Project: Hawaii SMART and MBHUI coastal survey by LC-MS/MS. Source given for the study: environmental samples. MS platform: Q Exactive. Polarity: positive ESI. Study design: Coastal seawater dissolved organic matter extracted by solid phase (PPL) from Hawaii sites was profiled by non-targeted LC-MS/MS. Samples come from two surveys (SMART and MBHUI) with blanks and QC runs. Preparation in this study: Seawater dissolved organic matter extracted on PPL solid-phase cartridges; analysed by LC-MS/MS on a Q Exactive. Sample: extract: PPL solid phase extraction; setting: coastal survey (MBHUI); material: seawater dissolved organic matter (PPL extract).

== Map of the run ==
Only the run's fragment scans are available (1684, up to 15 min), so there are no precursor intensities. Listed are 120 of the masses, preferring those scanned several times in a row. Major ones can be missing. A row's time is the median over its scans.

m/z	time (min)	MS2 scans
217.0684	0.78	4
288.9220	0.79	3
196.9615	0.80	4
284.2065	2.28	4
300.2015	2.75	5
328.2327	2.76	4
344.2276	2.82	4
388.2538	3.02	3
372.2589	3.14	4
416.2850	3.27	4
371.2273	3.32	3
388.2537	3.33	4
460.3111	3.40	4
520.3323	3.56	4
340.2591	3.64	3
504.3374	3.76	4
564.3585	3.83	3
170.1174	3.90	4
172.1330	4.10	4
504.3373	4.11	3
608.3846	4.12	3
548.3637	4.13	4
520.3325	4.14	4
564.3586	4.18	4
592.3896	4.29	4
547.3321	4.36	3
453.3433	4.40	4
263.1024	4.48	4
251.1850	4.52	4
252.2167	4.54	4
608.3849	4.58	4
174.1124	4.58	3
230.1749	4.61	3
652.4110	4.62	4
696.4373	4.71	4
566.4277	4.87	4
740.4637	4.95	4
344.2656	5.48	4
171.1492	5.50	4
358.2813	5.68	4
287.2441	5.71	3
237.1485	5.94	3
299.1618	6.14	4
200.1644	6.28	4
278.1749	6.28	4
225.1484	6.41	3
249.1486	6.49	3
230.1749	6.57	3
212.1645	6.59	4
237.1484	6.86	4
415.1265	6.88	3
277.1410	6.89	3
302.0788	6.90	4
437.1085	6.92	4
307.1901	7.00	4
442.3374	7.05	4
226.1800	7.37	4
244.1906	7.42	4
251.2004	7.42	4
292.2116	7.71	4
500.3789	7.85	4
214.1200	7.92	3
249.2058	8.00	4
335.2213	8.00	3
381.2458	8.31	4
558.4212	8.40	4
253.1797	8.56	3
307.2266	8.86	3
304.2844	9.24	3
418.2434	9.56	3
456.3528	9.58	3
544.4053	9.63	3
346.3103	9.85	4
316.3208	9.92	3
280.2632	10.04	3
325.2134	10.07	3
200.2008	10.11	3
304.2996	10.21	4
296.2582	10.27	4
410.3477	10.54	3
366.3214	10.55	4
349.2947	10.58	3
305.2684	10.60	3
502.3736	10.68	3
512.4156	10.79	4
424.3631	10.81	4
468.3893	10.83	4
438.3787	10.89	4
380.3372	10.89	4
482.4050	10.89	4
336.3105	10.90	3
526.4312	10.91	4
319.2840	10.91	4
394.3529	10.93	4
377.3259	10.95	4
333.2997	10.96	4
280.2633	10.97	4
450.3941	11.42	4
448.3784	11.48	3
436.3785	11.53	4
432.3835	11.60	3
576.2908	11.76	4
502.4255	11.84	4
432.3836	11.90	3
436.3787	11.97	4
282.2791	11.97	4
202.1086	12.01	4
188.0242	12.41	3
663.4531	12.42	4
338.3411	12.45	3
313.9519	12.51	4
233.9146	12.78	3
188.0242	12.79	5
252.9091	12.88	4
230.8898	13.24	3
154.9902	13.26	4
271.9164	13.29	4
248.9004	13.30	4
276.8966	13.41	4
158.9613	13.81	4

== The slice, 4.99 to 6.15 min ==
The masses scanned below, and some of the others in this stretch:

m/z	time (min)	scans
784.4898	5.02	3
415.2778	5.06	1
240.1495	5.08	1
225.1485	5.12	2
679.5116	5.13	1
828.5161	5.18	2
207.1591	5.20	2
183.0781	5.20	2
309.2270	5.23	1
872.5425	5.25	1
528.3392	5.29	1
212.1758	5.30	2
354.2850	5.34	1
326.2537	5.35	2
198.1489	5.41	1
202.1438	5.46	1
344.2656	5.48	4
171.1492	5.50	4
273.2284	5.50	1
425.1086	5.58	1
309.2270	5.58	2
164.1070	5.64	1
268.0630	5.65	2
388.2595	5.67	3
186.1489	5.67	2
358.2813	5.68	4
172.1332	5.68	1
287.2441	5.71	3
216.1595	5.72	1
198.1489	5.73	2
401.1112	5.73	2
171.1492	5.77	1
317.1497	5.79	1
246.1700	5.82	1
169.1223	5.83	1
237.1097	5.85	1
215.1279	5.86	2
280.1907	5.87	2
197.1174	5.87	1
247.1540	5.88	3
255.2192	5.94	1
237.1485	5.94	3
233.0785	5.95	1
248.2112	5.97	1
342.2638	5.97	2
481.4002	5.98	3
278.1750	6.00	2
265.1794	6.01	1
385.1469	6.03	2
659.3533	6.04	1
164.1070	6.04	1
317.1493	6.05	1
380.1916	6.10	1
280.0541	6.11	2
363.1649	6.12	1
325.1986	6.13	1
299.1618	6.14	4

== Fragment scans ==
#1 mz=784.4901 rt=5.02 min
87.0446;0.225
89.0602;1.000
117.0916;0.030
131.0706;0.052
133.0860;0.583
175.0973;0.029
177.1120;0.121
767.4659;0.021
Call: [M+NH4]+ of C34H70O18, probably HO-PEG17-OH, OCCOCCOCCOCCOCCOCCOCCOCCOCCOCCOCCOCCOCCOCCOCCOCCOCCO. Estimated probability 0.87. Likely class: Organooxygen compounds.
Chance of each structure for C34H70O18 [M+NH4]+: 0.87 HO-PEG17-OH, OCCOCCOCCOCCOCCOCCOCCOCCOCCOCCOCCOCCOCCOCCOCCOCCOCCO; 0.13 something else
Peaks: 177.1120 = C8H17O4+ (piece *CCOCCOCCOCCO); 133.0860 = C6H13O3+ (piece *CCOCCOCCO); 131.0706 = C6H11O3+; 89.0602 = C4H9O2+ (piece *CCOCCO); 87.0446 = C4H7O2+

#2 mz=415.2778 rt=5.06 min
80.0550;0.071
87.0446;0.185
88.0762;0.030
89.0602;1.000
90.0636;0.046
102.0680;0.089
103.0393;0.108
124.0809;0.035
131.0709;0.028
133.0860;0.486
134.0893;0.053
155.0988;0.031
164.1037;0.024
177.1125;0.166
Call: Low-mass fragments fit 133.0860 C6H13O3+, 103.0393 C4H7O3+, 89.0602 C4H9O2+, 87.0446 C4H7O2+.

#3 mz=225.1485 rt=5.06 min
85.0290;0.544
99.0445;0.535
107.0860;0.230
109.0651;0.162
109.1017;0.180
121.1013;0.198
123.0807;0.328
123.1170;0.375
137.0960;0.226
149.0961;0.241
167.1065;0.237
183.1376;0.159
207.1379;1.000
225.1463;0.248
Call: C13H21O3+; most likely C13H20O3 as [M+H]+. No structure assigned. Estimated probability 0.84.
Peaks: 207.1379 = C13H19O2+ (loss of H2O); 183.1376 = C11H19O2+ (loss of C2H2O); 167.1065 = C10H15O2+ (loss of C3H6O); 149.0961 = C10H13O+ (loss of C3H8O2); 137.0960 = C9H13O+ (loss of C4H8O2); 123.1170 = C9H15+ (loss of C4H6O3); 123.0807 = C8H11O+ (loss of C5H10O2); 121.1013 = C9H13+ (loss of C4H8O3); 109.1017 = C8H13+ (loss of C5H8O3); 109.0651 = C7H9O+ (loss of C6H12O2); 107.0860 = C8H11+ (loss of C5H10O3); 99.0445 = C5H7O2+ (loss of C8H14O); 85.0290 = C4H5O2+ (loss of C9H16O)

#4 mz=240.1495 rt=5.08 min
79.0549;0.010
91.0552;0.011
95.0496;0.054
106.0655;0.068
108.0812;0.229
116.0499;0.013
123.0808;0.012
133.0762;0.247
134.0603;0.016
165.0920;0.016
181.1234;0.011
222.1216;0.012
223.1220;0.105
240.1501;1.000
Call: C15H17N3, seen as [M+H]+. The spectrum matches Ditolylguanidine, Cc1ccccc1NC(=N)Nc1ccccc1C (MSI level 2). Class: Benzene and substituted derivatives.
Peaks: 240.1501 = C15H18N3+ (precursor); 133.0762 = C8H9N2+ (piece *C(=N)Nc1ccccc1C); 116.0499 = C8H6N+ (loss of C7H12N2); 108.0812 = C7H10N+ (piece *Nc1ccccc1C); 106.0655 = C7H8N+ (piece *Nc1ccccc1C); 91.0552 = C7H7+ (piece *c1ccccc1C)

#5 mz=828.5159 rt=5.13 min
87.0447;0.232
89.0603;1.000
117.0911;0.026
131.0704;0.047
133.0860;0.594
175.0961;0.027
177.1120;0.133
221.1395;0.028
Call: [M+NH4]+ of C36H74O19, probably OCCOCCOCCOCCOCCOCCOCCOCCOCCOCCOCCOCCOCCOCCOCCOCCOCCOCCO. Estimated probability 0.70. Likely class: Organooxygen compounds.
Chance of each structure for C36H74O19 [M+NH4]+: 0.70 OCCOCCOCCOCCOCCOCCOCCOCCOCCOCCOCCOCCOCCOCCOCCOCCOCCOCCO; 0.30 something else
Peaks: 177.1120 = C8H17O4+ (piece *CCOCCOCCOCCO); 133.0860 = C6H13O3+ (piece *CCOCCOCCO); 131.0704 = C6H11O3+; 89.0603 = C4H9O2+ (piece *CCOCCO); 87.0447 = C4H7O2+

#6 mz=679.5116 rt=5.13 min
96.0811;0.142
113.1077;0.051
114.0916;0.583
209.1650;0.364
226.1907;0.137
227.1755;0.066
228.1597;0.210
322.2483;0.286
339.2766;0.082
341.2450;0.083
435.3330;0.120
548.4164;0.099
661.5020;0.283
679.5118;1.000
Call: Ion formula C36H67N6O6+; adduct and structure open. Estimated probability 0.90. Likely class: Lactams.
Peaks: 679.5118 = C36H67N6O6+ (precursor); 661.5020 = C36H65N6O5+ (loss of H2O); 435.3330 = C24H43N4O3+; 339.2766 = C18H35N4O2+; 228.1597 = C12H22NO3+; 227.1755 = C12H23N2O2+; 209.1650 = C12H21N2O+; 114.0916 = C6H12NO+; 113.1077 = C6H13N2+; 96.0811 = C6H10N+

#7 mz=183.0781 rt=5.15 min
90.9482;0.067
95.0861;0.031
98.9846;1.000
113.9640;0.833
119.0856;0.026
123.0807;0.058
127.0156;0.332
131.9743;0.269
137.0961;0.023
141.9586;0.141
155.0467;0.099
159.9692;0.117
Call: Ion formula C6H16O4P+; adduct and structure open. A better scan would help confirm this. Some main peaks are unassigned, so the spectrum may be mixed.

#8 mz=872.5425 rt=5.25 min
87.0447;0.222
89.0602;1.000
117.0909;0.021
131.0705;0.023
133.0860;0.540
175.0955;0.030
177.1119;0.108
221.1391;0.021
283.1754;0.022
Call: [M+NH4]+ of C38H78O20, probably OCCOCCOCCOCCOCCOCCOCCOCCOCCOCCOCCOCCOCCOCCOCCOCCOCCOCCOCCO. Estimated probability 0.73. Likely class: Organooxygen compounds.
Chance of each structure for C38H78O20 [M+NH4]+: 0.73 OCCOCCOCCOCCOCCOCCOCCOCCOCCOCCOCCOCCOCCOCCOCCOCCOCCOCCOCCO; 0.27 something else
Peaks: 177.1119 = C8H17O4+ (piece *CCOCCOCCOCCO); 133.0860 = C6H13O3+ (piece *CCOCCOCCO); 89.0602 = C4H9O2+ (piece *CCOCCO); 87.0447 = C4H7O2+

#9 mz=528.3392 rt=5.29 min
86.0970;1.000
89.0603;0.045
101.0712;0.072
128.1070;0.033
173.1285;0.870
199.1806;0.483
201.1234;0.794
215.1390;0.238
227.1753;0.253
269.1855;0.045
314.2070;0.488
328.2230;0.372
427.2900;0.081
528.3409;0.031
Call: C25H46N5O7+; most likely C25H45N5O7 as [M+H]+. No structure assigned. Estimated probability 0.97. Likely class: Carboxylic acids and derivatives.
Peaks: 528.3409 = C25H46N5O7+ (precursor); 328.2230 = C16H30N3O4+; 227.1753 = C12H23N2O2+; 215.1390 = C10H19N2O3+; 201.1234 = C9H17N2O3+; 199.1806 = C11H23N2O+; 173.1285 = C8H17N2O2+; 101.0712 = C4H9N2O+; 86.0970 = C5H12N+

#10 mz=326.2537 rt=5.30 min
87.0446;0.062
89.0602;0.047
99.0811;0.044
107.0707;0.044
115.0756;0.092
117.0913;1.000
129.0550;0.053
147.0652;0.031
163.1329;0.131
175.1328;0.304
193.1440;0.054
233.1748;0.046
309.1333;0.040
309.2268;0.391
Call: C15H36NO6+; most likely C15H32O6 as [M+NH4]+. No structure assigned. Estimated probability 0.95. Likely class: Organooxygen compounds.
Peaks: 233.1748 = C12H25O4+; 193.1440 = C9H21O4+ (loss of C6H15NO2); 175.1328 = C9H19O3+; 163.1329 = C8H19O3+ (loss of C7H17NO3); 129.0550 = C6H9O3+; 117.0913 = C6H13O2+; 115.0756 = C6H11O2+; 107.0707 = C4H11O3+; 99.0811 = C6H11O+; 89.0602 = C4H9O2+; 87.0446 = C4H7O2+

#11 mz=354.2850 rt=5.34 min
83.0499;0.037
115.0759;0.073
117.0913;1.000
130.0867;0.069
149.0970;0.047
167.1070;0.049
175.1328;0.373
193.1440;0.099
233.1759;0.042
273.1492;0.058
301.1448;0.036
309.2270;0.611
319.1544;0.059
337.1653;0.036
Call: C17H40NO6+; most likely C17H36O6 as [M+NH4]+. No structure assigned. Estimated probability 0.96. Likely class: Organooxygen compounds.
Chance of each structure for C17H36O6 [M+NH4]+: 0.43 CCOCC(C)OCC(C)OCC(C)OCC(C)OCC(C)O; 0.11 CCOC(C)COC(C)COC(C)COC(C)COC(C)CO; 0.03 CCOCCCOCCCOCCCOCCCOCCCO (in silico); 0.43 something else
Peaks: 193.1440 = C9H21O4+ (loss of C8H19NO2); 175.1328 = C9H19O3+; 167.1070 = C10H15O2+; 149.0970 = C10H13O+; 117.0913 = C6H13O2+; 115.0759 = C6H11O2+

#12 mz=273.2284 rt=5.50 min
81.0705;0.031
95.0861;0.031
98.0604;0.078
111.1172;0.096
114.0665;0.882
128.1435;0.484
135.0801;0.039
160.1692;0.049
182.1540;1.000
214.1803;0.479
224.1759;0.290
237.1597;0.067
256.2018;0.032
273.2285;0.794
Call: C13H29N4O2+; most likely C13H28N4O2 as [M+H]+. No structure assigned. Estimated probability 0.78.
Peaks: 273.2285 = C13H29N4O2+ (precursor); 224.1759 = C12H22N3O+; 214.1803 = C12H24NO2+ (loss of CH5N3); 182.1540 = C11H20NO+ (loss of C2H9N3O); 160.1692 = C9H22NO+ (loss of C4H7N3O); 128.1435 = C8H18N+ (loss of C5H11N3O2); 114.0665 = C4H8N3O+ (loss of C9H21NO); 111.1172 = C8H15+ (loss of C5H14N4O2); 98.0604 = C5H8NO+ (loss of C8H21N3O)

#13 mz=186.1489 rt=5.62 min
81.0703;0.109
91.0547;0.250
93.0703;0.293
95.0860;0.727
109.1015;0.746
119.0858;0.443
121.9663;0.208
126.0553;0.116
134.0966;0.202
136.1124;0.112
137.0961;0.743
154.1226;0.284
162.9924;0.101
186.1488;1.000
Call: Ion formula C10H20NO2+; adduct and structure open. Estimated probability 1.00.
Peaks: 186.1488 = C10H20NO2+ (precursor); 154.1226 = C9H16NO+ (loss of CH4O); 137.0961 = C9H13O+; 136.1124 = C9H14N+; 134.0966 = C9H12N+; 119.0858 = C9H11+; 109.1015 = C8H13+ (loss of C2H7NO2); 95.0860 = C7H11+ (loss of C3H9NO2); 93.0703 = C7H9+; 91.0547 = C7H7+; 81.0703 = C6H9+ (loss of C4H11NO2)

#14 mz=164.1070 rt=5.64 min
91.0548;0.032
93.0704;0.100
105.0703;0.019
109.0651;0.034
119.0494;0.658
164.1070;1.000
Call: Ion formula C10H14NO+; adduct and structure open. Estimated probability 1.00. Likely class: Benzene and substituted derivatives.
Peaks: 164.1070 = C10H14NO+ (precursor); 119.0494 = C8H7O+ (loss of C2H7N); 109.0651 = C7H9O+ (loss of C3H5N); 93.0704 = C7H9+ (loss of C3H5NO); 91.0548 = C7H7+ (loss of C3H7NO)

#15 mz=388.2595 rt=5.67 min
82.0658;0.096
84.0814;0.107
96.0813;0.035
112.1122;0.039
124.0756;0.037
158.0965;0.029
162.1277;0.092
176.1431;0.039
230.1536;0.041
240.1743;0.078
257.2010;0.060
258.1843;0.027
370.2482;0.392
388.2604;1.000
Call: Ion formula C22H34N3O3+; adduct and structure open.

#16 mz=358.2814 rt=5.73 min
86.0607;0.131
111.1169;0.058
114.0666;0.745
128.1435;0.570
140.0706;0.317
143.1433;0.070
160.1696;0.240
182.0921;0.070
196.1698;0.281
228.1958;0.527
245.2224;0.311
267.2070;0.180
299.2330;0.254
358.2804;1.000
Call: Ion C17H36N5O3+; neutral C17H35N5O3, RDBE 3; structure open.
Peaks: 358.2804 = C17H36N5O3+ (precursor); 299.2330 = C16H31N2O3+ (loss of CH5N3); 267.2070 = C15H27N2O2+ (loss of C2H9N3O); 245.2224 = C13H29N2O2+ (loss of C4H7N3O); 228.1958 = C13H26NO2+ (loss of C4H10N4O); 196.1698 = C12H22NO+ (loss of C5H14N4O2); 182.0921 = C8H12N3O2+; 160.1696 = C9H22NO+ (loss of C8H14N4O2); 143.1433 = C9H19O+; 140.0706 = C7H10NO2+; 128.1435 = C8H18N+; 114.0666 = C4H8N3O+; 111.1169 = C8H15+; 86.0607 = C4H8NO+

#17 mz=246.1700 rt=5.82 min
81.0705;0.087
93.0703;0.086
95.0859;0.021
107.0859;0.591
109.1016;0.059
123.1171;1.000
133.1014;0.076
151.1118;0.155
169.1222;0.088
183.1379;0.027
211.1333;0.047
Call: Ion formula C12H24NO4+; adduct and structure open. Estimated probability 1.00. Likely class: Prenol lipids.
Peaks: 211.1333 = C12H19O3+ (loss of H2O + NH3); 169.1222 = C10H17O2+ (loss of C2H7NO2); 151.1118 = C10H15O+; 133.1014 = C10H13+; 123.1171 = C9H15+ (loss of C3H9NO4); 109.1016 = C8H13+ (loss of C4H11NO4); 107.0859 = C8H11+; 93.0703 = C7H9+; 81.0705 = C6H9+ (loss of C6H15NO4)

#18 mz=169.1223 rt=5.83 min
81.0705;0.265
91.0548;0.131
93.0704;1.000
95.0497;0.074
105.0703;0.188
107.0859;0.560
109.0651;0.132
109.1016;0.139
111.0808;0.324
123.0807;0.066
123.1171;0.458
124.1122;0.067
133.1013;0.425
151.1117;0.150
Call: C10H17O2+; most likely C10H16O2 as [M+H]+. No structure assigned. Estimated probability 0.99. Likely class: Lactones.
Peaks: 151.1117 = C10H15O+ (loss of H2O); 133.1013 = C10H13+ (loss of 2 H2O); 123.1171 = C9H15+ (loss of CH2O2); 123.0807 = C8H11O+ (loss of C2H6O); 111.0808 = C7H11O+ (loss of C3H6O); 109.1016 = C8H13+ (loss of C2H4O2); 109.0651 = C7H9O+ (loss of C3H8O); 107.0859 = C8H11+ (loss of C2H6O2); 105.0703 = C8H9+; 95.0497 = C6H7O+ (loss of C4H10O); 93.0704 = C7H9+ (loss of C3H8O2); 91.0548 = C7H7+; 81.0705 = C6H9+ (loss of C4H8O2)

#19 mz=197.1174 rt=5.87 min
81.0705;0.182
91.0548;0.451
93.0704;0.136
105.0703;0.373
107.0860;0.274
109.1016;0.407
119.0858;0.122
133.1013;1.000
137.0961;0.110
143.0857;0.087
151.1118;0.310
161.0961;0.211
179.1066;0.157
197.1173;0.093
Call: Ion formula C11H17O3+; adduct and structure open. Estimated probability 1.00.
Chance of each structure for C11H16O3 [M+H]+: 0.27 Loliolide, CC1(C)CC(O)CC2(C)OC(=O)C=C12; 0.04 1-oxacyclododec-9-ene-2,12-dione, O=C1CC=CCCCCCCC(=O)O1; 0.69 something else
Peaks: 197.1173 = C11H17O3+ (precursor); 179.1066 = C11H15O2+ (loss of H2O); 161.0961 = C11H13O+ (loss of 2 H2O); 151.1118 = C10H15O+ (loss of CH2O2); 143.0857 = C11H11+ (loss of 3 H2O); 137.0961 = C9H13O+ (loss of C2H4O2); 133.1013 = C10H13+ (loss of CH2O2 + H2O); 119.0858 = C9H11+ (loss of C2H6O3); 109.1016 = C8H13+ (loss of C3H4O3); 107.0860 = C8H11+ (loss of C3H6O3); 105.0703 = C8H9+ (loss of C3H8O3); 93.0704 = C7H9+ (loss of C4H8O3); 91.0548 = C7H7+ (loss of C4H10O3); 81.0705 = C6H9+ (loss of C5H8O3)

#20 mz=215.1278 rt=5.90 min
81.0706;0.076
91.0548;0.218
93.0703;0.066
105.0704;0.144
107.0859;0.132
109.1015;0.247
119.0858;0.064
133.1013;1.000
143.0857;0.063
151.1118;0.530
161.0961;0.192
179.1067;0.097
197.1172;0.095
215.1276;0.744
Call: Tentatively the lipid FA 11:2;O2 (C11H18O4, [M+H]+). Estimated probability 0.61.
Peaks: 215.1276 = C11H19O4+ (precursor); 197.1172 = C11H17O3+ (loss of H2O); 179.1067 = C11H15O2+ (loss of 2 H2O); 161.0961 = C11H13O+ (loss of 3 H2O); 151.1118 = C10H15O+ (loss of CH2O2 + H2O); 143.0857 = C11H11+; 133.1013 = C10H13+; 119.0858 = C9H11+; 109.1015 = C8H13+ (loss of C3H6O4); 107.0859 = C8H11+ (loss of C3H8O4); 105.0704 = C8H9+; 93.0703 = C7H9+ (loss of C4H10O4); 91.0548 = C7H7+; 81.0706 = C6H9+ (loss of C5H10O4)

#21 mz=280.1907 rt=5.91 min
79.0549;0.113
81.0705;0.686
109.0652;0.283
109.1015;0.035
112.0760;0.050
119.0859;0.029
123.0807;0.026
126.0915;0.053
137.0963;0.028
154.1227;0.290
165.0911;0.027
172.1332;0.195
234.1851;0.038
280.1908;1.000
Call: Ion formula C16H26NO3+; adduct and structure open. Estimated probability 0.99.
Peaks: 280.1908 = C16H26NO3+ (precursor); 234.1851 = C15H24NO+ (loss of CH2O2); 172.1332 = C9H18NO2+ (loss of C7H8O); 154.1227 = C9H16NO+ (loss of C7H10O2); 137.0963 = C9H13O+ (loss of C7H13NO2); 126.0915 = C7H12NO+ (loss of C9H14O2); 119.0859 = C9H11+ (loss of C7H15NO3); 112.0760 = C6H10NO+ (loss of C10H16O2); 109.1015 = C8H13+ (loss of C8H13NO3); 109.0652 = C7H9O+ (loss of C9H17NO2); 81.0705 = C6H9+ (loss of C10H17NO3); 79.0549 = C6H7+

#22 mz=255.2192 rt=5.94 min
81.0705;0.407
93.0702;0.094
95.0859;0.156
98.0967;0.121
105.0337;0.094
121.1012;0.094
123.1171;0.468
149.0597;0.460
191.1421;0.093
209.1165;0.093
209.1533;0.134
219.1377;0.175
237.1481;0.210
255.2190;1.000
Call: Low-mass fragments fit 98.0967 C6H12N+.

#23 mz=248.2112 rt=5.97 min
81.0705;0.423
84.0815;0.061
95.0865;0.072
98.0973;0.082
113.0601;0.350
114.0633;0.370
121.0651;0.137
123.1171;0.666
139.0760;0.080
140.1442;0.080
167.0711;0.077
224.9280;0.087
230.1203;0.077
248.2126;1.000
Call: Tentative composition C15H26N3+. Estimated probability 0.70.
Peaks: 248.2126 = C15H26N3+ (precursor); 140.1442 = C9H18N+ (loss of C6H8N2); 123.1171 = C9H15+ (loss of C6H11N3); 98.0973 = C6H12N+ (loss of C9H14N2); 95.0865 = C7H11+ (loss of C8H15N3); 84.0815 = C5H10N+ (loss of C10H16N2); 81.0705 = C6H9+ (loss of C9H17N3)

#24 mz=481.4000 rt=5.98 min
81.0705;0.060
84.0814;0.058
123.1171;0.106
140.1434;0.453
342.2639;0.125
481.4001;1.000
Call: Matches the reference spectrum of Bis(2,2,6,6-tetramethyl-4-piperidyl)sebacate. Formula C28H52N2O4, ion [M+H]+, structure C1(OC(=O)CCCCCCCCC(=O)OC2CC(C)(C)NC(C)(C)C2)CC(C)(C)NC(C)(C)C1. Compound class: Lipids and lipid-like molecules / Fatty Acyls.
Peaks: 481.4001 = C28H53N2O4+ (precursor); 342.2639 = C19H36NO4+ (piece *OC(=O)CCCCCCCCC(=O)OC1CC(C)(C)NC(C)(C)C1); 140.1434 = C9H18N+ (piece *C1CC(C)(C)NC(C)(C)C1); 123.1171 = C9H15+; 84.0814 = C5H10N+ tetrahydropyridinium (piperidine type); 81.0705 = C6H9+

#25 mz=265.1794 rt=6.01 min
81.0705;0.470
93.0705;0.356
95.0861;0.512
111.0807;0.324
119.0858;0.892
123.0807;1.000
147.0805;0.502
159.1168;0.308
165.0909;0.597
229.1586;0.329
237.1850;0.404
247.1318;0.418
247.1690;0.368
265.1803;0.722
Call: Ion formula C16H25O3+; adduct and structure open. Estimated probability 1.00.
Peaks: 265.1803 = C16H25O3+ (precursor); 237.1850 = C15H25O2+ (loss of CO); 229.1586 = C16H21O+ (loss of 2 H2O); 165.0909 = C10H13O2+ (loss of C6H12O); 159.1168 = C12H15+ (loss of C4H10O3); 147.0805 = C10H11O+ (loss of C6H14O2); 123.0807 = C8H11O+ (loss of C8H14O2); 119.0858 = C9H11+ (loss of C7H14O3); 111.0807 = C7H11O+ (loss of C9H14O2); 95.0861 = C7H11+ (loss of C9H14O3); 93.0705 = C7H9+ (loss of C9H16O3); 81.0705 = C6H9+ (loss of C10H16O3)

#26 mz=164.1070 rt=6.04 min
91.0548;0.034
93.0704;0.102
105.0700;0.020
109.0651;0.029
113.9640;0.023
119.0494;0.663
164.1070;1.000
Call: Ion formula C10H14NO+; adduct and structure open. Estimated probability 1.00. Likely class: Benzene and substituted derivatives.
Peaks: 164.1070 = C10H14NO+ (precursor); 119.0494 = C8H7O+ (loss of C2H7N); 109.0651 = C7H9O+ (loss of C3H5N); 93.0704 = C7H9+ (loss of C3H5NO); 91.0548 = C7H7+ (loss of C3H7NO)

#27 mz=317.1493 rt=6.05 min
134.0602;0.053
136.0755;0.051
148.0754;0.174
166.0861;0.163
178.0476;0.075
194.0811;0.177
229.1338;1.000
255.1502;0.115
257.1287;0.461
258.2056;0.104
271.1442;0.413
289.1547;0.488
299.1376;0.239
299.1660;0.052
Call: C17H21N2O4+; most likely C17H20N2O4 as [M+H]+. No structure assigned. Estimated probability 0.80.
Peaks: 289.1547 = C16H21N2O3+ (loss of CO); 271.1442 = C16H19N2O2+ (loss of CH2O2); 257.1287 = C15H17N2O2+ (loss of C2H4O2); 255.1502 = C16H19N2O+ (loss of CH2O3); 229.1338 = C14H17N2O+ (loss of C3H4O3); 194.0811 = C10H12NO3+ (loss of C7H9NO); 166.0861 = C9H12NO2+ (loss of C8H9NO2); 148.0754 = C9H10NO+ (loss of C8H11NO3); 136.0755 = C8H10NO+ (loss of C9H11NO3); 134.0602 = C8H8NO+ (loss of C9H13NO3)

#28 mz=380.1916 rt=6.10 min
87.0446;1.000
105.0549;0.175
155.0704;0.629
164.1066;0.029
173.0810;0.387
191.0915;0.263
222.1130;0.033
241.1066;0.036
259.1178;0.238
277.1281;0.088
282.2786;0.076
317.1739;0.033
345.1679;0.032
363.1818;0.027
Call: [M+NH4]+ of C16H26O9, probably CC(O)CC(=O)OC(C)CC(=O)OC(C)CC(=O)OC(C)CC(=O)O. Estimated probability 0.71. Likely class: Carboxylic acids and derivatives.
Chance of each structure for C16H26O9 [M+NH4]+: 0.71 CC(O)CC(=O)OC(C)CC(=O)OC(C)CC(=O)OC(C)CC(=O)O; 0.29 something else
Peaks: 259.1178 = C12H19O6+ (loss of C4H11NO3); 191.0915 = C8H15O5+ (loss of C8H15NO4); 173.0810 = C8H13O4+; 155.0704 = C8H11O3+; 105.0549 = C4H9O3+; 87.0446 = C4H7O2+

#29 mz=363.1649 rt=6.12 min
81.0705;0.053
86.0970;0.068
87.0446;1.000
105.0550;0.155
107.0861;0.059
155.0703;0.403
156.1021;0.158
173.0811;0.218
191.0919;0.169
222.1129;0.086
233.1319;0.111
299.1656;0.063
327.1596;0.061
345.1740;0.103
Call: Elutes with scan 28, and the two masses fit one molecule, C16H26O9, as [M+NH4]+ there and [M+H]+ here. Tentatively CC(O)CC(=O)OC(C)CC(=O)OC(C)CC(=O)OC(C)CC(=O)O (C16H26O9, [M+H]+). Estimated probability 0.69. Likely class: Carboxylic acids and derivatives.
Chance of each structure for C16H26O9 [M+H]+: 0.69 CC(O)CC(=O)OC(C)CC(=O)OC(C)CC(=O)OC(C)CC(=O)O; 0.31 something else
Peaks: 191.0919 = C8H15O5+ (loss of C8H12O4); 173.0811 = C8H13O4+ (loss of C8H14O5); 155.0703 = C8H11O3+; 107.0861 = C8H11+; 105.0550 = C4H9O3+; 87.0446 = C4H7O2+; 81.0705 = C6H9+

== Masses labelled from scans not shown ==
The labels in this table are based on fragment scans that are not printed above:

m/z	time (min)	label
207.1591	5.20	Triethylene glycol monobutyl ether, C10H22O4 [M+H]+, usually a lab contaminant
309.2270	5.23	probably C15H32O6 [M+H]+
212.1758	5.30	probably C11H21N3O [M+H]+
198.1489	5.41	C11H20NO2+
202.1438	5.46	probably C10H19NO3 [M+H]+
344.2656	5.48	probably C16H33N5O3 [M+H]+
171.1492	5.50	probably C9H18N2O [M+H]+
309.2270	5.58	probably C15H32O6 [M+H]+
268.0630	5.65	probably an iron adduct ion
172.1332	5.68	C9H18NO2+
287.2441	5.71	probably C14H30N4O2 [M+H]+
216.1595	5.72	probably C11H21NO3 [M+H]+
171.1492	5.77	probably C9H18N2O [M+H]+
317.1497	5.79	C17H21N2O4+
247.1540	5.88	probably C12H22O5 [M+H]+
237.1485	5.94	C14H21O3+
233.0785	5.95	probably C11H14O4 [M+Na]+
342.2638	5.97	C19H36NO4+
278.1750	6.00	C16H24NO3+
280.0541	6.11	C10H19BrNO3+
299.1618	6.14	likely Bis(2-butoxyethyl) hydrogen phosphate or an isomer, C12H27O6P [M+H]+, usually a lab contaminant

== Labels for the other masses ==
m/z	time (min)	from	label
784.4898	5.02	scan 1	likely HO-PEG17-OH, C34H70O18 [M+NH4]+, usually a lab contaminant
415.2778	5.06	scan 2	no label
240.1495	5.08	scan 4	putatively Ditolylguanidine, C15H17N3 [M+H]+, usually a lab contaminant
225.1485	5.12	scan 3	probably C13H20O3 [M+H]+
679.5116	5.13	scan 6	C36H67N6O6+
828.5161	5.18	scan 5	likely OCCOCCOCCOCCOCCOCCOCCOCCOCCOCCOCCOCCOCCOCCOCCOCCOCCOCCO, C36H74O19 [M+NH4]+, usually a lab contaminant
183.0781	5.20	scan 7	probably C6H16O4P+ (the spectrum may be mixed)
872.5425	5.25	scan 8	likely OCCOCCOCCOCCOCCOCCOCCOCCOCCOCCOCCOCCOCCOCCOCCOCCOCCOCCOCCO, C38H78O20 [M+NH4]+, usually a lab contaminant
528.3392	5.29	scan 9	probably C25H45N5O7 [M+H]+
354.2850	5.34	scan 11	probably C17H36O6 [M+NH4]+
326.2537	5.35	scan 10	probably C15H32O6 [M+NH4]+
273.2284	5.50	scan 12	probably C13H28N4O2 [M+H]+
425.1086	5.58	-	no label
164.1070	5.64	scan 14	C10H14NO+
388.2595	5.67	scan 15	probably C22H34N3O3+
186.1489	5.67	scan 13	C10H20NO2+
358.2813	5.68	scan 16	C17H36N5O3+
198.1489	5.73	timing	probably [M+H-H2O]+ of the molecule that gives 216.1595 (C11H21NO3)
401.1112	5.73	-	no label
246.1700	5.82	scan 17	C12H24NO4+
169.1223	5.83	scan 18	probably C10H16O2 [M+H]+
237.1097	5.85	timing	probably [M+Na]+ of the molecule that gives 215.1279 (tentatively FA 11:2;O2)
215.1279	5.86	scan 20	tentatively FA 11:2;O2, C11H18O4 [M+H]+
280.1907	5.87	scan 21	C16H26NO3+
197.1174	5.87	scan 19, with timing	probably [M+H-H2O]+ of the molecule that gives 215.1279 (tentatively FA 11:2;O2)
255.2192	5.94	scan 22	no label
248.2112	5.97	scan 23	tentatively C15H26N3+
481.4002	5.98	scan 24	putatively Bis(2,2,6,6-tetramethyl-4-piperidyl)sebacate, C28H52N2O4 [M+H]+, usually a lab contaminant
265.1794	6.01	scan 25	C16H25O3+
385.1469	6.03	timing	probably [M+Na]+ of the molecule that gives 380.1916 (C16H26O9)
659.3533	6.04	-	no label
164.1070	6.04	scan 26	C10H14NO+
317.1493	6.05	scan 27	probably C17H20N2O4 [M+H]+
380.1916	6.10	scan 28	likely CC(O)CC(=O)OC(C)CC(=O)OC(C)CC(=O)OC(C)CC(=O)O, C16H26O9 [M+NH4]+
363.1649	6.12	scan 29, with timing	probably [M+H]+ of the molecule that gives 380.1916 (C16H26O9)
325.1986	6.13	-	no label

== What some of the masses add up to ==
- At 5.72 min, 2 masses probably come from one molecule, C11H21NO3: 216.1595 [M+H]+ and 198.1489 [M+H-H2O]+.
- At 5.86 min, 3 masses probably come from one molecule, tentatively FA 11:2;O2 (C11H18O4): 215.1279 [M+H]+, 237.1097 [M+Na]+ and 197.1174 [M+H-H2O]+.
- At 6.10 min, 3 masses probably come from one molecule, likely CC(O)CC(=O)OC(C)CC(=O)OC(C)CC(=O)OC(C)CC(=O)O (C16H26O9): 380.1916 [M+NH4]+, 363.1649 [M+H]+ and 385.1469 [M+Na]+.